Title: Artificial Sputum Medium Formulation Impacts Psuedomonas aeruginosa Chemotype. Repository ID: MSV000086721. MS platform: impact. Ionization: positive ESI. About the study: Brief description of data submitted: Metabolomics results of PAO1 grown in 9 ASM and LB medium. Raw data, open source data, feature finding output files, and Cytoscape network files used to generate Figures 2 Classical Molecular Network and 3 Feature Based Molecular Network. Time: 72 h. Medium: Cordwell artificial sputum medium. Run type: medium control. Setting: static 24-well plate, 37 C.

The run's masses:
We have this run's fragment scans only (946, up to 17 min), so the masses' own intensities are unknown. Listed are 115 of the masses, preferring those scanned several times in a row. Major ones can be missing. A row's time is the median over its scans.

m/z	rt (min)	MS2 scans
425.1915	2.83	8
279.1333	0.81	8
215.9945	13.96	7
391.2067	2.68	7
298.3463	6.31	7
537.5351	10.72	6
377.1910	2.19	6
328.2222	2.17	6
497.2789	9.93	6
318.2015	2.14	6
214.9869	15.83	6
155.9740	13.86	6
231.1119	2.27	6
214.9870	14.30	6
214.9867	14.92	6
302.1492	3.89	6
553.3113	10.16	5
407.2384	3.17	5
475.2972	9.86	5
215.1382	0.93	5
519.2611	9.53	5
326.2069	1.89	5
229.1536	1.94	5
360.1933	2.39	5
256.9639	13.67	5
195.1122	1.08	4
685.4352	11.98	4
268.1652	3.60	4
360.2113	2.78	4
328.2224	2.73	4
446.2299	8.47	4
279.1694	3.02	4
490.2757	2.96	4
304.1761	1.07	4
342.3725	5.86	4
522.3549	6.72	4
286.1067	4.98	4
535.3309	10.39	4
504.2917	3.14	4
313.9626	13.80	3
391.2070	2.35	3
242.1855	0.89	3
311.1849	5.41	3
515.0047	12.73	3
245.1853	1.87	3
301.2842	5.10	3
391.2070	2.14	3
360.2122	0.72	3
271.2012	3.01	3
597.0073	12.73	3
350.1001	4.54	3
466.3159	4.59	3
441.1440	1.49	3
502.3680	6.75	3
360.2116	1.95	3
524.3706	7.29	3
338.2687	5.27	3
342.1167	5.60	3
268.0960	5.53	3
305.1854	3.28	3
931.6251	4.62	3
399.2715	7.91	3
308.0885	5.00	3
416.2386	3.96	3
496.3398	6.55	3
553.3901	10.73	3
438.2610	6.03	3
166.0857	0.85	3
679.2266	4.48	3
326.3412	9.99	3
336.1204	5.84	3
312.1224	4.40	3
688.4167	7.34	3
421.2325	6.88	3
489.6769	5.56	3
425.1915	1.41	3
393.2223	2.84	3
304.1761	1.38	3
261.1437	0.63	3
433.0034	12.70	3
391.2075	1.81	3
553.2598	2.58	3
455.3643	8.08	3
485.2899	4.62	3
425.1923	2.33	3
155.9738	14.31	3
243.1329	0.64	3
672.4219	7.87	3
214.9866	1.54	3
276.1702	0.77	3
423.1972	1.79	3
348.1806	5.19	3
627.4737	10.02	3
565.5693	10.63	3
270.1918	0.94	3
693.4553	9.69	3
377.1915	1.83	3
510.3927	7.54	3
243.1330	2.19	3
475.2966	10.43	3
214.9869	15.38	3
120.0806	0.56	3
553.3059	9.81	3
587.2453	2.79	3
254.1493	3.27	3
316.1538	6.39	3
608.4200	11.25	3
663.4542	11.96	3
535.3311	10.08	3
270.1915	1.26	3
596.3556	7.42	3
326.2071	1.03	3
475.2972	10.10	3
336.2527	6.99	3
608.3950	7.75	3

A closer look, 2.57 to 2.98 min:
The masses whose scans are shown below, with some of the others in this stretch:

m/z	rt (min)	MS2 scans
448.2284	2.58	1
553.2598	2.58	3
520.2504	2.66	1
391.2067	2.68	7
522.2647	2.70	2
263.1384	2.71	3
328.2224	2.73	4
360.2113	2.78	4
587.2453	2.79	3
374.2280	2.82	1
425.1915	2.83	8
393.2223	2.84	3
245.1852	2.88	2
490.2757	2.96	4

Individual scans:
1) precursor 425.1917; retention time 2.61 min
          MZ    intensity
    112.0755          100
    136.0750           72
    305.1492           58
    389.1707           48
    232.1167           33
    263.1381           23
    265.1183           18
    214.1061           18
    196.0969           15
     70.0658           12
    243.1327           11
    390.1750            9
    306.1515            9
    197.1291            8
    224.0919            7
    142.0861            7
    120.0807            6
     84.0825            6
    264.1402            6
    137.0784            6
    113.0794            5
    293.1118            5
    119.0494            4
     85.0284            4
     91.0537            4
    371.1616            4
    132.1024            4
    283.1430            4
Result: Ion C20H29N2O8+, likely [M+H]+ of C20H28N2O8; structure open.
Structure candidates for C20H28N2O8 [M+H]+, most likely first: O=C(O)C(Cc1ccccc1)NC(=O)C1CCCN1CC1(O)OC(CO)C(O)C1O (in silico), p=9% | O=C(O)C(Cc1ccccc1)NC(=O)C1CCCN1CC(=O)C(O)C(O)C(O)CO (in silico), p=6% | not listed, p=85%
Peak formulas, by exact mass: 389.1707 C20H25N2O6+ (loss of 2 H2O) | 305.1492 C16H21N2O4+ | 293.1118 C14H17N2O5+ | 265.1183 C13H17N2O4+ | 263.1381 C14H19N2O3+ | 243.1327 C11H19N2O4+ | 232.1167 C10H18NO5+ | 224.0919 C11H14NO4+ | 214.1061 C10H16NO4+ | 197.1291 C10H17N2O2+ | 196.0969 C10H14NO3+ | 142.0861 C7H12NO2+ | 136.0750 C8H10NO+ | 120.0807 C8H10N+ | 119.0494 C8H7O+ | 112.0755 C6H10NO+ | 91.0537 C7H7+ | 85.0284 C4H5O2+ | 70.0658 C4H8N+

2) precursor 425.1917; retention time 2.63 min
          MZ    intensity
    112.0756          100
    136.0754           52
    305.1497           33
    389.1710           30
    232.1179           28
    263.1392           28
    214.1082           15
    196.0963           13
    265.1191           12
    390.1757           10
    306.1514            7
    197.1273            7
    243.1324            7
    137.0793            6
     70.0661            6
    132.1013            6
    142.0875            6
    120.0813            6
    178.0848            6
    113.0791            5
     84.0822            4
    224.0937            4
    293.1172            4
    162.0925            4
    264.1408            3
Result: Ion C20H29N2O8+, likely [M+H]+ of C20H28N2O8; structure open. Likely class: Carboxylic acids and derivatives.
Structure candidates for C20H28N2O8 [M+H]+, most likely first: O=C(O)C(Cc1ccccc1)NC(=O)C1CCCN1CC1(O)OC(CO)C(O)C1O (in silico), p=9% | O=C(O)C(Cc1ccccc1)NC(=O)C1CCCN1CC(=O)C(O)C(O)C(O)CO (in silico), p=6% | not listed, p=85%
Peak formulas, by exact mass: 389.1710 C20H25N2O6+ (loss of 2 H2O) | 305.1497 C16H21N2O4+ | 265.1191 C13H17N2O4+ | 263.1392 C14H19N2O3+ | 243.1324 C11H19N2O4+ | 232.1179 C10H18NO5+ | 214.1082 C10H16NO4+ | 197.1273 C10H17N2O2+ | 196.0963 C10H14NO3+ | 178.0848 C10H12NO2+ | 136.0754 C8H10NO+ | 132.1013 C6H14NO2+ | 120.0813 C8H10N+ | 112.0756 C6H10NO+ | 70.0661 C4H8N+

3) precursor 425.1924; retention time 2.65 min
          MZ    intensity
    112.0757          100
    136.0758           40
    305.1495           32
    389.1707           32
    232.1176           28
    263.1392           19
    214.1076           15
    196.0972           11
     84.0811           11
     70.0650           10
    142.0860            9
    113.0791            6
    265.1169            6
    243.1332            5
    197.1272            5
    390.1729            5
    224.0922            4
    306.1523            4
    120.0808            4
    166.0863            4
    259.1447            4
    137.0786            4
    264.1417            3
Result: Ion C20H29N2O8+, likely [M+H]+ of C20H28N2O8; structure open.
Structure candidates for C20H28N2O8 [M+H]+, most likely first: O=C(O)C(Cc1ccccc1)NC(=O)C1CCCN1CC1(O)OC(CO)C(O)C1O (in silico), p=9% | O=C(O)C(Cc1ccccc1)NC(=O)C1CCCN1CC(=O)C(O)C(O)C(O)CO (in silico), p=6% | not listed, p=85%
Peak formulas, by exact mass: 389.1707 C20H25N2O6+ (loss of 2 H2O) | 305.1495 C16H21N2O4+ | 265.1169 C13H17N2O4+ | 263.1392 C14H19N2O3+ | 243.1332 C11H19N2O4+ | 232.1176 C10H18NO5+ | 224.0922 C11H14NO4+ | 214.1076 C10H16NO4+ | 197.1272 C10H17N2O2+ | 196.0972 C10H14NO3+ | 142.0860 C7H12NO2+ | 136.0758 C8H10NO+ | 120.0808 C8H10N+ | 112.0757 C6H10NO+ | 84.0811 C5H10N+ | 70.0650 C4H8N+

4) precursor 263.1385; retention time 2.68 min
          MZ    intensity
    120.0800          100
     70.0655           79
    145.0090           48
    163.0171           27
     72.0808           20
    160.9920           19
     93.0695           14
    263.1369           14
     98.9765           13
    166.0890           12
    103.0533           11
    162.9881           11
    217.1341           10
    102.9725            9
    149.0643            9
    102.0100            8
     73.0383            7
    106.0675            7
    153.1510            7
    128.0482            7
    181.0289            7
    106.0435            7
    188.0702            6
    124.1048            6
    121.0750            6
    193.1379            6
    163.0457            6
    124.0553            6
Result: Ion C14H19N2O3+, likely [M+H]+ of C14H18N2O3; structure open.
Peak formulas, by exact mass: 263.1369 C14H19N2O3+ (precursor) | 217.1341 C13H17N2O+ (loss of CH2O2) | 188.0702 C11H10NO2+ (loss of C3H9NO) | 128.0482 C9H6N+ | 121.0750 C7H9N2+ | 120.0800 C8H10N+ | 103.0533 C8H7+ | 93.0695 C7H9+ | 73.0383 C2H5N2O+ | 72.0808 C4H10N+ | 70.0655 C4H8N+

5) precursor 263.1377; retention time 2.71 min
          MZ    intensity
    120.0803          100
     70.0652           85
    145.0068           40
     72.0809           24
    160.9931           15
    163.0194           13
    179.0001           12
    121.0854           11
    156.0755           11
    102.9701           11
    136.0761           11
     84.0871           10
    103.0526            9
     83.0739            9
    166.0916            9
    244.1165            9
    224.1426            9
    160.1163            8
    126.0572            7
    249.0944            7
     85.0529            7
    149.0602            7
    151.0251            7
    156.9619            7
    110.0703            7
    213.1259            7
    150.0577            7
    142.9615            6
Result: Best ion formula, uncertain: C14H19N2O3+.
Peak formulas, by exact mass: 149.0602 C9H9O2+ | 136.0761 C8H10NO+ | 120.0803 C8H10N+ | 72.0809 C4H10N+ | 70.0652 C4H8N+

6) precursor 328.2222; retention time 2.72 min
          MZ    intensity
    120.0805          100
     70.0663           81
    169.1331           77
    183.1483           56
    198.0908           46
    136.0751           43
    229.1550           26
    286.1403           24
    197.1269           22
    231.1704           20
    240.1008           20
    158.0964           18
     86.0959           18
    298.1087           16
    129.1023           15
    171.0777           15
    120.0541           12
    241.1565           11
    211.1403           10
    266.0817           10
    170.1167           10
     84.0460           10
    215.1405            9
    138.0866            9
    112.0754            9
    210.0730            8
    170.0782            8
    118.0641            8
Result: Best ion formula, uncertain: C16H30N3O4+.
Structure candidates for C16H29N3O4 [M+H]+, most likely first: Diprotin B, CC(C)CC(NC(=O)C1CCCN1C(=O)C(N)C(C)C)C(=O)O, p=14% | CCC(C)C(NC(=O)C1CCCN1C(=O)C(N)C(C)C)C(=O)O, p=6% | Pro-Val-Ile, CCC(C)C(NC(=O)C(NC(=O)C1CCCN1)C(C)C)C(=O)O, p=6% | not listed, p=74%
Peak formulas, by exact mass: 231.1704 C11H23N2O3+ (loss of C5H7NO) | 229.1550 C11H21N2O3+ (loss of C5H9NO) | 197.1269 C10H17N2O2+ | 183.1483 C10H19N2O+ | 170.1167 C9H16NO2+ | 169.1331 C9H17N2O+ | 158.0964 C11H12N+ | 138.0866 C3H12N3O3+ | 136.0751 C8H10NO+ | 129.1023 C6H13N2O+ | 120.0805 C8H10N+ | 120.0541 C6H6N3+ | 118.0641 C8H8N+ | 112.0754 C6H10NO+ | 86.0959 C5H12N+ | 70.0663 C4H8N+

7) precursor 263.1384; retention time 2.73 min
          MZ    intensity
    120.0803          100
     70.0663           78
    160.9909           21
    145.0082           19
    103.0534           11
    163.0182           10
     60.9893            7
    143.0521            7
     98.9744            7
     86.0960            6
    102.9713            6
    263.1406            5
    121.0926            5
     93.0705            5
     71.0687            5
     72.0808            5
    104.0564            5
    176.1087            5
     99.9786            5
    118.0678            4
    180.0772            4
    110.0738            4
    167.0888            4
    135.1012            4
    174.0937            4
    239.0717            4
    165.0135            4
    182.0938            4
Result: [M+H]+ of C14H18N2O3; a weak lead is Prolylyphenylalanine, O=C(O)C(Cc1ccccc1)NC(=O)C1CCCN1 or something close to it. Likely class: Carboxylic acids and derivatives.
Peak formulas, by exact mass: 263.1406 C14H19N2O3+ (precursor) | 135.1012 C6H15O3+ | 120.0803 C8H10N+ | 103.0534 C8H7+ | 93.0705 C7H9+ | 86.0960 C5H12N+ | 72.0808 C4H10N+ | 70.0663 C4H8N+

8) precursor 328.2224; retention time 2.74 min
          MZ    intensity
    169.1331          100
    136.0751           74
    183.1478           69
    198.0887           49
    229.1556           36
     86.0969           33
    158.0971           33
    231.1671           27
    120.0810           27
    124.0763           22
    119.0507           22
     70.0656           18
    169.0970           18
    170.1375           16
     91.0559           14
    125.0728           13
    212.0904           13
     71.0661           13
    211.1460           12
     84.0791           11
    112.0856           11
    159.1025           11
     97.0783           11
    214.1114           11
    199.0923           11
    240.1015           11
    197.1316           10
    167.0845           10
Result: Best ion formula, uncertain: C16H30N3O4+.
Structure candidates for C16H29N3O4 [M+H]+, most likely first: CCC(C)C(NC(=O)C1CCCN1C(=O)C(N)C(C)C)C(=O)O, p=14% | Diprotin B, CC(C)CC(NC(=O)C1CCCN1C(=O)C(N)C(C)C)C(=O)O, p=12% | not listed, p=74%
Peak formulas, by exact mass: 229.1556 C11H21N2O3+ (loss of C5H9NO) | 212.0904 C10H14NO4+ | 197.1316 C15H17+ | 183.1478 C10H19N2O+ | 169.1331 C9H17N2O+ | 169.0970 C8H13N2O2+ | 167.0845 C13H11+ | 158.0971 C11H12N+ | 136.0751 C8H10NO+ | 124.0763 C7H10NO+ | 120.0810 C8H10N+ | 112.0856 C5H10N3+ | 86.0969 C5H12N+ | 70.0656 C4H8N+

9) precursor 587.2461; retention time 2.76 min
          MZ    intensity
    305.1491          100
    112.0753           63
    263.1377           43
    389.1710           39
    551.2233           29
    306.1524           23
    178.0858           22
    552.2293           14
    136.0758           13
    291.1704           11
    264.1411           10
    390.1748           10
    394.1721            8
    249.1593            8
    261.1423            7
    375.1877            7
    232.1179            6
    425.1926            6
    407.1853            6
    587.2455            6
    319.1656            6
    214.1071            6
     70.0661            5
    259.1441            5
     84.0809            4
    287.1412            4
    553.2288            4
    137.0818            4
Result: Best ion formula, uncertain: C26H39N2O13+.
Structure candidates for C26H38N2O13 [M+H]+, most likely first: O=C(O)C(Cc1ccccc1)NC(=O)C1CCCN1CC1(O)OC(CO)C(OC2OC(CO)C(O)C(O)C2O)C1O (in silico), p=10% | not listed, p=90%
Peak formulas, by exact mass: 587.2455 C26H39N2O13+ (precursor) | 551.2233 C26H35N2O11+ (loss of 2 H2O) | 425.1926 C20H29N2O8+ | 319.1656 C17H23N2O4+ | 305.1491 C16H21N2O4+ | 291.1704 C16H23N2O3+ | 263.1377 C14H19N2O3+ | 261.1423 C11H21N2O5+ | 259.1441 C15H19N2O2+ | 249.1593 C14H21N2O2+ | 232.1179 C10H18NO5+ | 214.1071 C10H16NO4+ | 178.0858 C10H12NO2+ | 136.0758 C8H10NO+ | 112.0753 C6H10NO+ | 84.0809 C5H10N+ | 70.0661 C4H8N+

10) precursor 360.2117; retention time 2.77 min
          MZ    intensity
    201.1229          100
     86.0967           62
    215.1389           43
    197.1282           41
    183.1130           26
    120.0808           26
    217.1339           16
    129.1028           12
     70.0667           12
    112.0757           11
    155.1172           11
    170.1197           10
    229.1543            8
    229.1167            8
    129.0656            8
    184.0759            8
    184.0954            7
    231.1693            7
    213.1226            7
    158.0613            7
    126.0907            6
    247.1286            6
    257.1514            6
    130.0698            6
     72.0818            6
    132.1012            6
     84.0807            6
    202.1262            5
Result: Best ion formula, uncertain: C16H30N3O6+.
Structure candidates for C16H29N3O6 [M+H]+, most likely first: Leu-Glu-Val, CC(C)CC(N)C(=O)NC(CCC(=O)O)C(=O)NC(C(=O)O)C(C)C, p=7% | Asp-Ile-Leu, CCC(C)C(NC(=O)C(N)CC(=O)O)C(=O)NC(CC(C)C)C(=O)O, p=6% | Ile-Glu-Val, CCC(C)C(N)C(=O)NC(CCC(=O)O)C(=O)NC(C(=O)O)C(C)C, p=6% | Ile-Asp-Ile, CCC(C)C(N)C(=O)NC(CC(=O)O)C(=O)NC(C(=O)O)C(C)CC, p=5% | Leu-Asp-Ile, CCC(C)C(NC(=O)C(CC(=O)O)NC(=O)C(N)CC(C)C)C(=O)O, p=5% | not listed, p=71%
Peak formulas, by exact mass: 247.1286 C10H19N2O5+ | 231.1693 C11H23N2O3+ | 229.1543 C11H21N2O3+ | 229.1167 C10H17N2O4+ | 217.1339 C13H17N2O+ | 215.1389 C10H19N2O3+ | 213.1226 C10H17N2O3+ | 201.1229 C9H17N2O3+ | 197.1282 C10H17N2O2+ | 184.0954 C9H14NO3+ | 184.0759 C12H10NO+ | 183.1130 C9H15N2O2+ | 155.1172 C8H15N2O+ | 132.1012 C6H14NO2+ | 129.1028 C6H13N2O+ | 129.0656 C5H9N2O2+ | 126.0907 C7H12NO+ | 120.0808 C8H10N+ | 112.0757 C6H10NO+ | 86.0967 C5H12N+ | 84.0807 C5H10N+ | 72.0818 C4H10N+

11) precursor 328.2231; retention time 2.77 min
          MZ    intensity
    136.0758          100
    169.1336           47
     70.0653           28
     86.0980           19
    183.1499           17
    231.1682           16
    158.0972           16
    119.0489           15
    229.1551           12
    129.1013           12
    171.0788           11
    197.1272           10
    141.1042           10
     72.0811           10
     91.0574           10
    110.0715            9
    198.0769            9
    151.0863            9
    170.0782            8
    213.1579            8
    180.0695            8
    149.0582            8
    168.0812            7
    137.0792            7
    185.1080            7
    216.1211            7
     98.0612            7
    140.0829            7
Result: Low-mass fragments fit 72.0811 C4H10N+, 70.0653 C4H8N+. Often a marker: 70.0653 (proline immonium); isomers are possible. Formula candidates: C16H30N3O4+, score 0.25.

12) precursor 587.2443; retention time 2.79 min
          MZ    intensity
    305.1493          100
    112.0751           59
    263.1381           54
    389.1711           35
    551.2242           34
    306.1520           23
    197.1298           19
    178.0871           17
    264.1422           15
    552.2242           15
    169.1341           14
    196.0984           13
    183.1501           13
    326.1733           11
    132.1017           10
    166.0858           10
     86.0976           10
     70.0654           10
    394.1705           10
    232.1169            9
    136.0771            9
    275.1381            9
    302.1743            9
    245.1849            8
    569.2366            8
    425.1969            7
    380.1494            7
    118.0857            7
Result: Best ion formula, uncertain: C26H39N2O13+.
Structure candidates for C26H38N2O13 [M+H]+, most likely first: O=C(O)C(Cc1ccccc1)NC(=O)C1CCCN1CC1(O)OC(CO)C(OC2OC(CO)C(O)C(O)C2O)C1O (in silico), p=10% | not listed, p=90%
Peak formulas, by exact mass: 569.2366 C26H37N2O12+ (loss of H2O) | 551.2242 C26H35N2O11+ (loss of 2 H2O) | 425.1969 C25H29O6+ | 394.1705 C16H28NO10+ | 326.1733 C20H24NO3+ | 305.1493 C16H21N2O4+ | 302.1743 C18H24NO3+ | 275.1381 C15H19N2O3+ | 263.1381 C14H19N2O3+ | 245.1849 C12H25N2O3+ | 232.1169 C10H18NO5+ | 183.1501 C10H19N2O+ | 178.0871 C10H12NO2+ | 169.1341 C9H17N2O+ | 166.0858 C9H12NO2+ | 132.1017 C6H14NO2+ | 118.0857 C5H12NO2+ | 112.0751 C6H10NO+ | 70.0654 C4H8N+

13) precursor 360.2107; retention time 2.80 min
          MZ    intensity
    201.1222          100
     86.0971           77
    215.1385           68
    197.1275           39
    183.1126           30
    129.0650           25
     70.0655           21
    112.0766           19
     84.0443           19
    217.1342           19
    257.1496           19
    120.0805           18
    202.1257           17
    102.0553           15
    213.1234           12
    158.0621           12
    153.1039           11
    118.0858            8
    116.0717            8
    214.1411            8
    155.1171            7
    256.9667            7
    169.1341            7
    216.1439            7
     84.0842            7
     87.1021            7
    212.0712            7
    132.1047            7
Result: Ion C16H30N3O6+, likely [M+H]+ of C16H29N3O6; structure open. A better scan would help confirm this.
Structure candidates for C16H29N3O6 [M+H]+, most likely first: Glu-Val-Leu, CC(C)CC(NC(=O)C(NC(=O)C(N)CCC(=O)O)C(C)C)C(=O)O, p=10% | Glu-Leu-Val, CC(C)CC(NC(=O)C(N)CCC(=O)O)C(=O)NC(C(=O)O)C(C)C, p=8% | Glu-Val-Ile, CCC(C)C(NC(=O)C(NC(=O)C(N)CCC(=O)O)C(C)C)C(=O)O, p=4% | Glu-Ile-Val, CCC(C)C(NC(=O)C(N)CCC(=O)O)C(=O)NC(C(=O)O)C(C)C, p=3% | not listed, p=75%
Peak formulas, by exact mass: 257.1496 C12H21N2O4+ | 217.1342 C13H17N2O+ | 215.1385 C10H19N2O3+ | 213.1234 C10H17N2O3+ | 201.1222 C9H17N2O3+ | 197.1275 C10H17N2O2+ | 183.1126 C9H15N2O2+ | 169.1341 C9H17N2O+ | 155.1171 C8H15N2O+ | 129.0650 C5H9N2O2+ | 120.0805 C8H10N+ | 118.0858 C5H12NO2+ | 112.0766 C6H10NO+ | 102.0553 C4H8NO2+ | 86.0971 C5H12N+ | 84.0443 C4H6NO+ | 70.0655 C4H8N+

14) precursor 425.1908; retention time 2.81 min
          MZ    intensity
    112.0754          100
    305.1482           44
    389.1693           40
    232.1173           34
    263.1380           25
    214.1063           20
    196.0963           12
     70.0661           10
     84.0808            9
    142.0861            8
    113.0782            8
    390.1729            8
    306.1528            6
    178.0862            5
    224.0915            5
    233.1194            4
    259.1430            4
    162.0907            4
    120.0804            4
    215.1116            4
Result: Ion C20H29N2O8+, likely [M+H]+ of C20H28N2O8; structure open. Likely class: Carboxylic acids and derivatives.
Structure candidates for C20H28N2O8 [M+H]+, most likely first: O=C(O)C(Cc1ccccc1)NC(=O)C1CCCN1CC1(O)OC(CO)C(O)C1O (in silico), p=9% | O=C(O)C(Cc1ccccc1)NC(=O)C1CCCN1CC(=O)C(O)C(O)C(O)CO (in silico), p=6% | not listed, p=85%
Peak formulas, by exact mass: 389.1693 C20H25N2O6+ (loss of 2 H2O) | 305.1482 C16H21N2O4+ | 263.1380 C14H19N2O3+ | 232.1173 C10H18NO5+ | 224.0915 C11H14NO4+ | 214.1063 C10H16NO4+ | 196.0963 C10H14NO3+ | 178.0862 C10H12NO2+ | 142.0861 C7H12NO2+ | 112.0754 C6H10NO+ | 84.0808 C5H10N+ | 70.0661 C4H8N+

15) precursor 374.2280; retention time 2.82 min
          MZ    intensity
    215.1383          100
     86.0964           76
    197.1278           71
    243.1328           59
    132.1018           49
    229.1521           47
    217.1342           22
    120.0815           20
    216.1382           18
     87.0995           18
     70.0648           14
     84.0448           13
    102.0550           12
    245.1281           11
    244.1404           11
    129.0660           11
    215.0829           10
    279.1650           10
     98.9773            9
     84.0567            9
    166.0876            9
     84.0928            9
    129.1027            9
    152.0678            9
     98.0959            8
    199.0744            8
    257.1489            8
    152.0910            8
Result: Ion C17H32N3O6+, likely [M+H]+ of C17H31N3O6; structure open.
Structure candidates for C17H31N3O6 [M+H]+, most likely first: Ile-Glu-Ile, CCC(C)C(N)C(=O)NC(CCC(=O)O)C(=O)NC(C(=O)O)C(C)CC, p=14% | Ile-Glu-Leu, CCC(C)C(N)C(=O)NC(CCC(=O)O)C(=O)NC(CC(C)C)C(=O)O, p=11% | Leu-Glu-Ile, CCC(C)C(NC(=O)C(CCC(=O)O)NC(=O)C(N)CC(C)C)C(=O)O, p=9% | Leu-Glu-Leu, CC(C)CC(N)C(=O)NC(CCC(=O)O)C(=O)NC(CC(C)C)C(=O)O, p=9% | Glu-Ile-Leu, CCC(C)C(NC(=O)C(N)CCC(=O)O)C(=O)NC(CC(C)C)C(=O)O, p=7% | not listed, p=50%
Peak formulas, by exact mass: 257.1489 C12H21N2O4+ | 245.1281 C14H17N2O2+ | 243.1328 C11H19N2O4+ | 216.1382 C14H18NO+ | 215.1383 C10H19N2O3+ | 199.0744 C13H11O2+ | 197.1278 C10H17N2O2+ | 152.0910 C5H14NO4+ | 132.1018 C6H14NO2+ | 129.1027 C6H13N2O+ | 129.0660 C5H9N2O2+ | 120.0815 C8H10N+ | 102.0550 C4H8NO2+ | 98.0959 C6H12N+ | 86.0964 C5H12N+ | 84.0448 C4H6NO+ | 70.0648 C4H8N+

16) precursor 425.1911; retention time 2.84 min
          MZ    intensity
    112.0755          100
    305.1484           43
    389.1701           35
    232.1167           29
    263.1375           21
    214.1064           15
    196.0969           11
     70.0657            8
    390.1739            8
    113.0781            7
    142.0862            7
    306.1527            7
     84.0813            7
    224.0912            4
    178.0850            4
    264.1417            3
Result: Ion C20H29N2O8+, likely [M+H]+ of C20H28N2O8; structure open.
Structure candidates for C20H28N2O8 [M+H]+, most likely first: O=C(O)C(Cc1ccccc1)NC(=O)C1CCCN1CC1(O)OC(CO)C(O)C1O (in silico), p=9% | O=C(O)C(Cc1ccccc1)NC(=O)C1CCCN1CC(=O)C(O)C(O)C(O)CO (in silico), p=6% | not listed, p=85%
Peak formulas, by exact mass: 389.1701 C20H25N2O6+ (loss of 2 H2O) | 305.1484 C16H21N2O4+ | 263.1375 C14H19N2O3+ | 232.1167 C10H18NO5+ | 224.0912 C11H14NO4+ | 214.1064 C10H16NO4+ | 196.0969 C10H14NO3+ | 178.0850 C10H12NO2+ | 142.0862 C7H12NO2+ | 112.0755 C6H10NO+ | 84.0813 C5H10N+ | 70.0657 C4H8N+

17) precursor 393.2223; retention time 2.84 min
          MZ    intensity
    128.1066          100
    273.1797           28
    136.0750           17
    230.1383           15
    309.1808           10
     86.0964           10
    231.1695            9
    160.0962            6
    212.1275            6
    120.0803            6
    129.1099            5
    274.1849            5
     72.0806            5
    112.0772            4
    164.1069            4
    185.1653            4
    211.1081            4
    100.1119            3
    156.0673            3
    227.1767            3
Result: Ion C17H33N2O8+, likely [M+H]+ of C17H32N2O8; structure open.
Peak formulas, by exact mass: 309.1808 C16H25N2O4+ | 273.1797 C13H25N2O4+ | 231.1695 C11H23N2O3+ | 230.1383 C11H20NO4+ | 212.1275 C11H18NO3+ | 160.0962 C7H14NO3+ | 136.0750 C8H10NO+ | 128.1066 C7H14NO+ | 120.0803 C8H10N+ | 86.0964 C5H12N+ | 72.0806 C4H10N+

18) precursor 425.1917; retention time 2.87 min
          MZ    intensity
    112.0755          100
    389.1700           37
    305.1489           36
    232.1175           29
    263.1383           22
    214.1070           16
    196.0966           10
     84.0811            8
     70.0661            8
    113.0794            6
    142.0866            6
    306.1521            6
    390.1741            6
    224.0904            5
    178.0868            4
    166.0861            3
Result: Ion C20H29N2O8+, likely [M+H]+ of C20H28N2O8; structure open.
Structure candidates for C20H28N2O8 [M+H]+, most likely first: O=C(O)C(Cc1ccccc1)NC(=O)C1CCCN1CC1(O)OC(CO)C(O)C1O (in silico), p=9% | O=C(O)C(Cc1ccccc1)NC(=O)C1CCCN1CC(=O)C(O)C(O)C(O)CO (in silico), p=6% | not listed, p=85%
Peak formulas, by exact mass: 389.1700 C20H25N2O6+ (loss of 2 H2O) | 305.1489 C16H21N2O4+ | 263.1383 C14H19N2O3+ | 232.1175 C10H18NO5+ | 224.0904 C11H14NO4+ | 214.1070 C10H16NO4+ | 196.0966 C10H14NO3+ | 178.0868 C10H12NO2+ | 142.0866 C7H12NO2+ | 112.0755 C6H10NO+ | 84.0811 C5H10N+ | 70.0661 C4H8N+

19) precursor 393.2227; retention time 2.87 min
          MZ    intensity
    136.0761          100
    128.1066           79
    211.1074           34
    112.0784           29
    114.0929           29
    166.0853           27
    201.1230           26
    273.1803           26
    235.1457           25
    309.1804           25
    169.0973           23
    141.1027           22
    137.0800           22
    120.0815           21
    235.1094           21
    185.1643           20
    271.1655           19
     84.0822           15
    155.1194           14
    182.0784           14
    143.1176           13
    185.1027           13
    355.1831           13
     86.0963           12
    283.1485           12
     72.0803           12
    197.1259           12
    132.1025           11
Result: Ion C17H33N2O8+, likely [M+H]+ of C17H32N2O8; structure open. Likely class: Carboxylic acids and derivatives. A better scan would help confirm this.
Peak formulas, by exact mass: 309.1804 C16H25N2O4+ | 283.1485 C10H23N2O7+ | 273.1803 C13H25N2O4+ | 271.1655 C13H23N2O4+ | 211.1074 C10H15N2O3+ | 201.1230 C9H17N2O3+ | 185.1643 C10H21N2O+ | 169.0973 C8H13N2O2+ | 166.0853 C9H12NO2+ | 143.1176 C7H15N2O+ | 141.1027 C7H13N2O+ | 136.0761 C8H10NO+ | 132.1025 C6H14NO2+ | 128.1066 C7H14NO+ | 120.0815 C8H10N+ | 86.0963 C5H12N+ | 72.0803 C4H10N+

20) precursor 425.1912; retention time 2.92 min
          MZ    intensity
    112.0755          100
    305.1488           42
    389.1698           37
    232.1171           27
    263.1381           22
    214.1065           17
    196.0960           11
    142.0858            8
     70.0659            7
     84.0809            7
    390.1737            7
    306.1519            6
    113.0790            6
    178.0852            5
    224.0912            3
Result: Ion C20H29N2O8+, likely [M+H]+ of C20H28N2O8; structure open.
Structure candidates for C20H28N2O8 [M+H]+, most likely first: O=C(O)C(Cc1ccccc1)NC(=O)C1CCCN1CC1(O)OC(CO)C(O)C1O (in silico), p=9% | O=C(O)C(Cc1ccccc1)NC(=O)C1CCCN1CC(=O)C(O)C(O)C(O)CO (in silico), p=6% | not listed, p=85%
Peak formulas, by exact mass: 389.1698 C20H25N2O6+ (loss of 2 H2O) | 305.1488 C16H21N2O4+ | 263.1381 C14H19N2O3+ | 232.1171 C10H18NO5+ | 214.1065 C10H16NO4+ | 196.0960 C10H14NO3+ | 178.0852 C10H12NO2+ | 142.0858 C7H12NO2+ | 112.0755 C6H10NO+ | 84.0809 C5H10N+ | 70.0659 C4H8N+

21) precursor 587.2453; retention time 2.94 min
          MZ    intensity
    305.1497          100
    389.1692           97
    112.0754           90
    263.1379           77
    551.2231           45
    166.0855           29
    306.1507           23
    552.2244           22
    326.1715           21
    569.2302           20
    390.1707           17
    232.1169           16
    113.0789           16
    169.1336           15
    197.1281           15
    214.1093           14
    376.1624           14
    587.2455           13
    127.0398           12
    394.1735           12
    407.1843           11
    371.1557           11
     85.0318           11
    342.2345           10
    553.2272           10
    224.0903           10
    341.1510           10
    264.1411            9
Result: Ion C26H39N2O13+, likely [M+H]+ of C26H38N2O13; structure open.
Peak formulas, by exact mass: 587.2455 C26H39N2O13+ (precursor) | 569.2302 C26H37N2O12+ (loss of H2O) | 551.2231 C26H35N2O11+ (loss of 2 H2O) | 389.1692 C20H25N2O6+ | 371.1557 C14H27O11+ | 305.1497 C16H21N2O4+ | 263.1379 C14H19N2O3+ | 232.1169 C10H18NO5+ | 224.0903 C11H14NO4+ | 197.1281 C10H17N2O2+ | 169.1336 C9H17N2O+ | 166.0855 C9H12NO2+ | 127.0398 C6H7O3+ | 112.0754 C6H10NO+

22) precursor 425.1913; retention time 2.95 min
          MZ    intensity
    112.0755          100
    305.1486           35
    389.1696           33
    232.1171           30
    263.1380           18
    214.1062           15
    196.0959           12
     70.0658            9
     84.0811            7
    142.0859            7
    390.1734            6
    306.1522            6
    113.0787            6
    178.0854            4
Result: Ion C20H29N2O8+, likely [M+H]+ of C20H28N2O8; structure open.
Structure candidates for C20H28N2O8 [M+H]+, most likely first: O=C(O)C(Cc1ccccc1)NC(=O)C1CCCN1CC1(O)OC(CO)C(O)C1O (in silico), p=9% | O=C(O)C(Cc1ccccc1)NC(=O)C1CCCN1CC(=O)C(O)C(O)C(O)CO (in silico), p=6% | not listed, p=85%
Peak formulas, by exact mass: 389.1696 C20H25N2O6+ (loss of 2 H2O) | 305.1486 C16H21N2O4+ | 263.1380 C14H19N2O3+ | 232.1171 C10H18NO5+ | 214.1062 C10H16NO4+ | 196.0959 C10H14NO3+ | 142.0859 C7H12NO2+ | 112.0755 C6H10NO+ | 84.0811 C5H10N+ | 70.0658 C4H8N+

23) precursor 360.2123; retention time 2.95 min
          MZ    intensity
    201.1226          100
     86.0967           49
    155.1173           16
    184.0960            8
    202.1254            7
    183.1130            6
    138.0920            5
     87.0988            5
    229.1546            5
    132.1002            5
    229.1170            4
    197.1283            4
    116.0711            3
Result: [M+H]+ of C16H29N3O6; a weak lead is Asp-Leu-Ile, CCC(C)C(NC(=O)C(CC(C)C)NC(=O)C(N)CC(=O)O)C(=O)O or something close to it.
Peak formulas, by exact mass: 229.1546 C11H21N2O3+ | 201.1226 C9H17N2O3+ | 184.0960 C9H14NO3+ | 183.1130 C9H15N2O2+ | 155.1173 C8H15N2O+ | 138.0920 C8H12NO+ | 86.0967 C5H12N+

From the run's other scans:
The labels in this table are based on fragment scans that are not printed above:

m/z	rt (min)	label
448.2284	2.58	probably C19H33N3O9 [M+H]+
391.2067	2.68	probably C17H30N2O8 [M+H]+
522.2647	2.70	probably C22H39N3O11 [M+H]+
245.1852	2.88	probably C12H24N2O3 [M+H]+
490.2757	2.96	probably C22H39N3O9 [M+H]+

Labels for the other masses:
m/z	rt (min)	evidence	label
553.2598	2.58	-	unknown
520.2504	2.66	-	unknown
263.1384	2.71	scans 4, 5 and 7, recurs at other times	tentatively Prolylyphenylalanine or an isomer, C14H18N2O3 [M+H]+ (perhaps background, or a peak's tail)
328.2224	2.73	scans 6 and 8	tentatively C16H30N3O4+
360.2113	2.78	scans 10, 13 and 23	tentatively Asp-Leu-Ile or an isomer, C16H29N3O6 [M+H]+
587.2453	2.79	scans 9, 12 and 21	probably C26H38N2O13 [M+H]+
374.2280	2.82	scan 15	probably C17H31N3O6 [M+H]+
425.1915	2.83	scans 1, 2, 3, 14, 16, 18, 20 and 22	probably C20H28N2O8 [M+H]+
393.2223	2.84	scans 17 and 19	probably C17H32N2O8 [M+H]+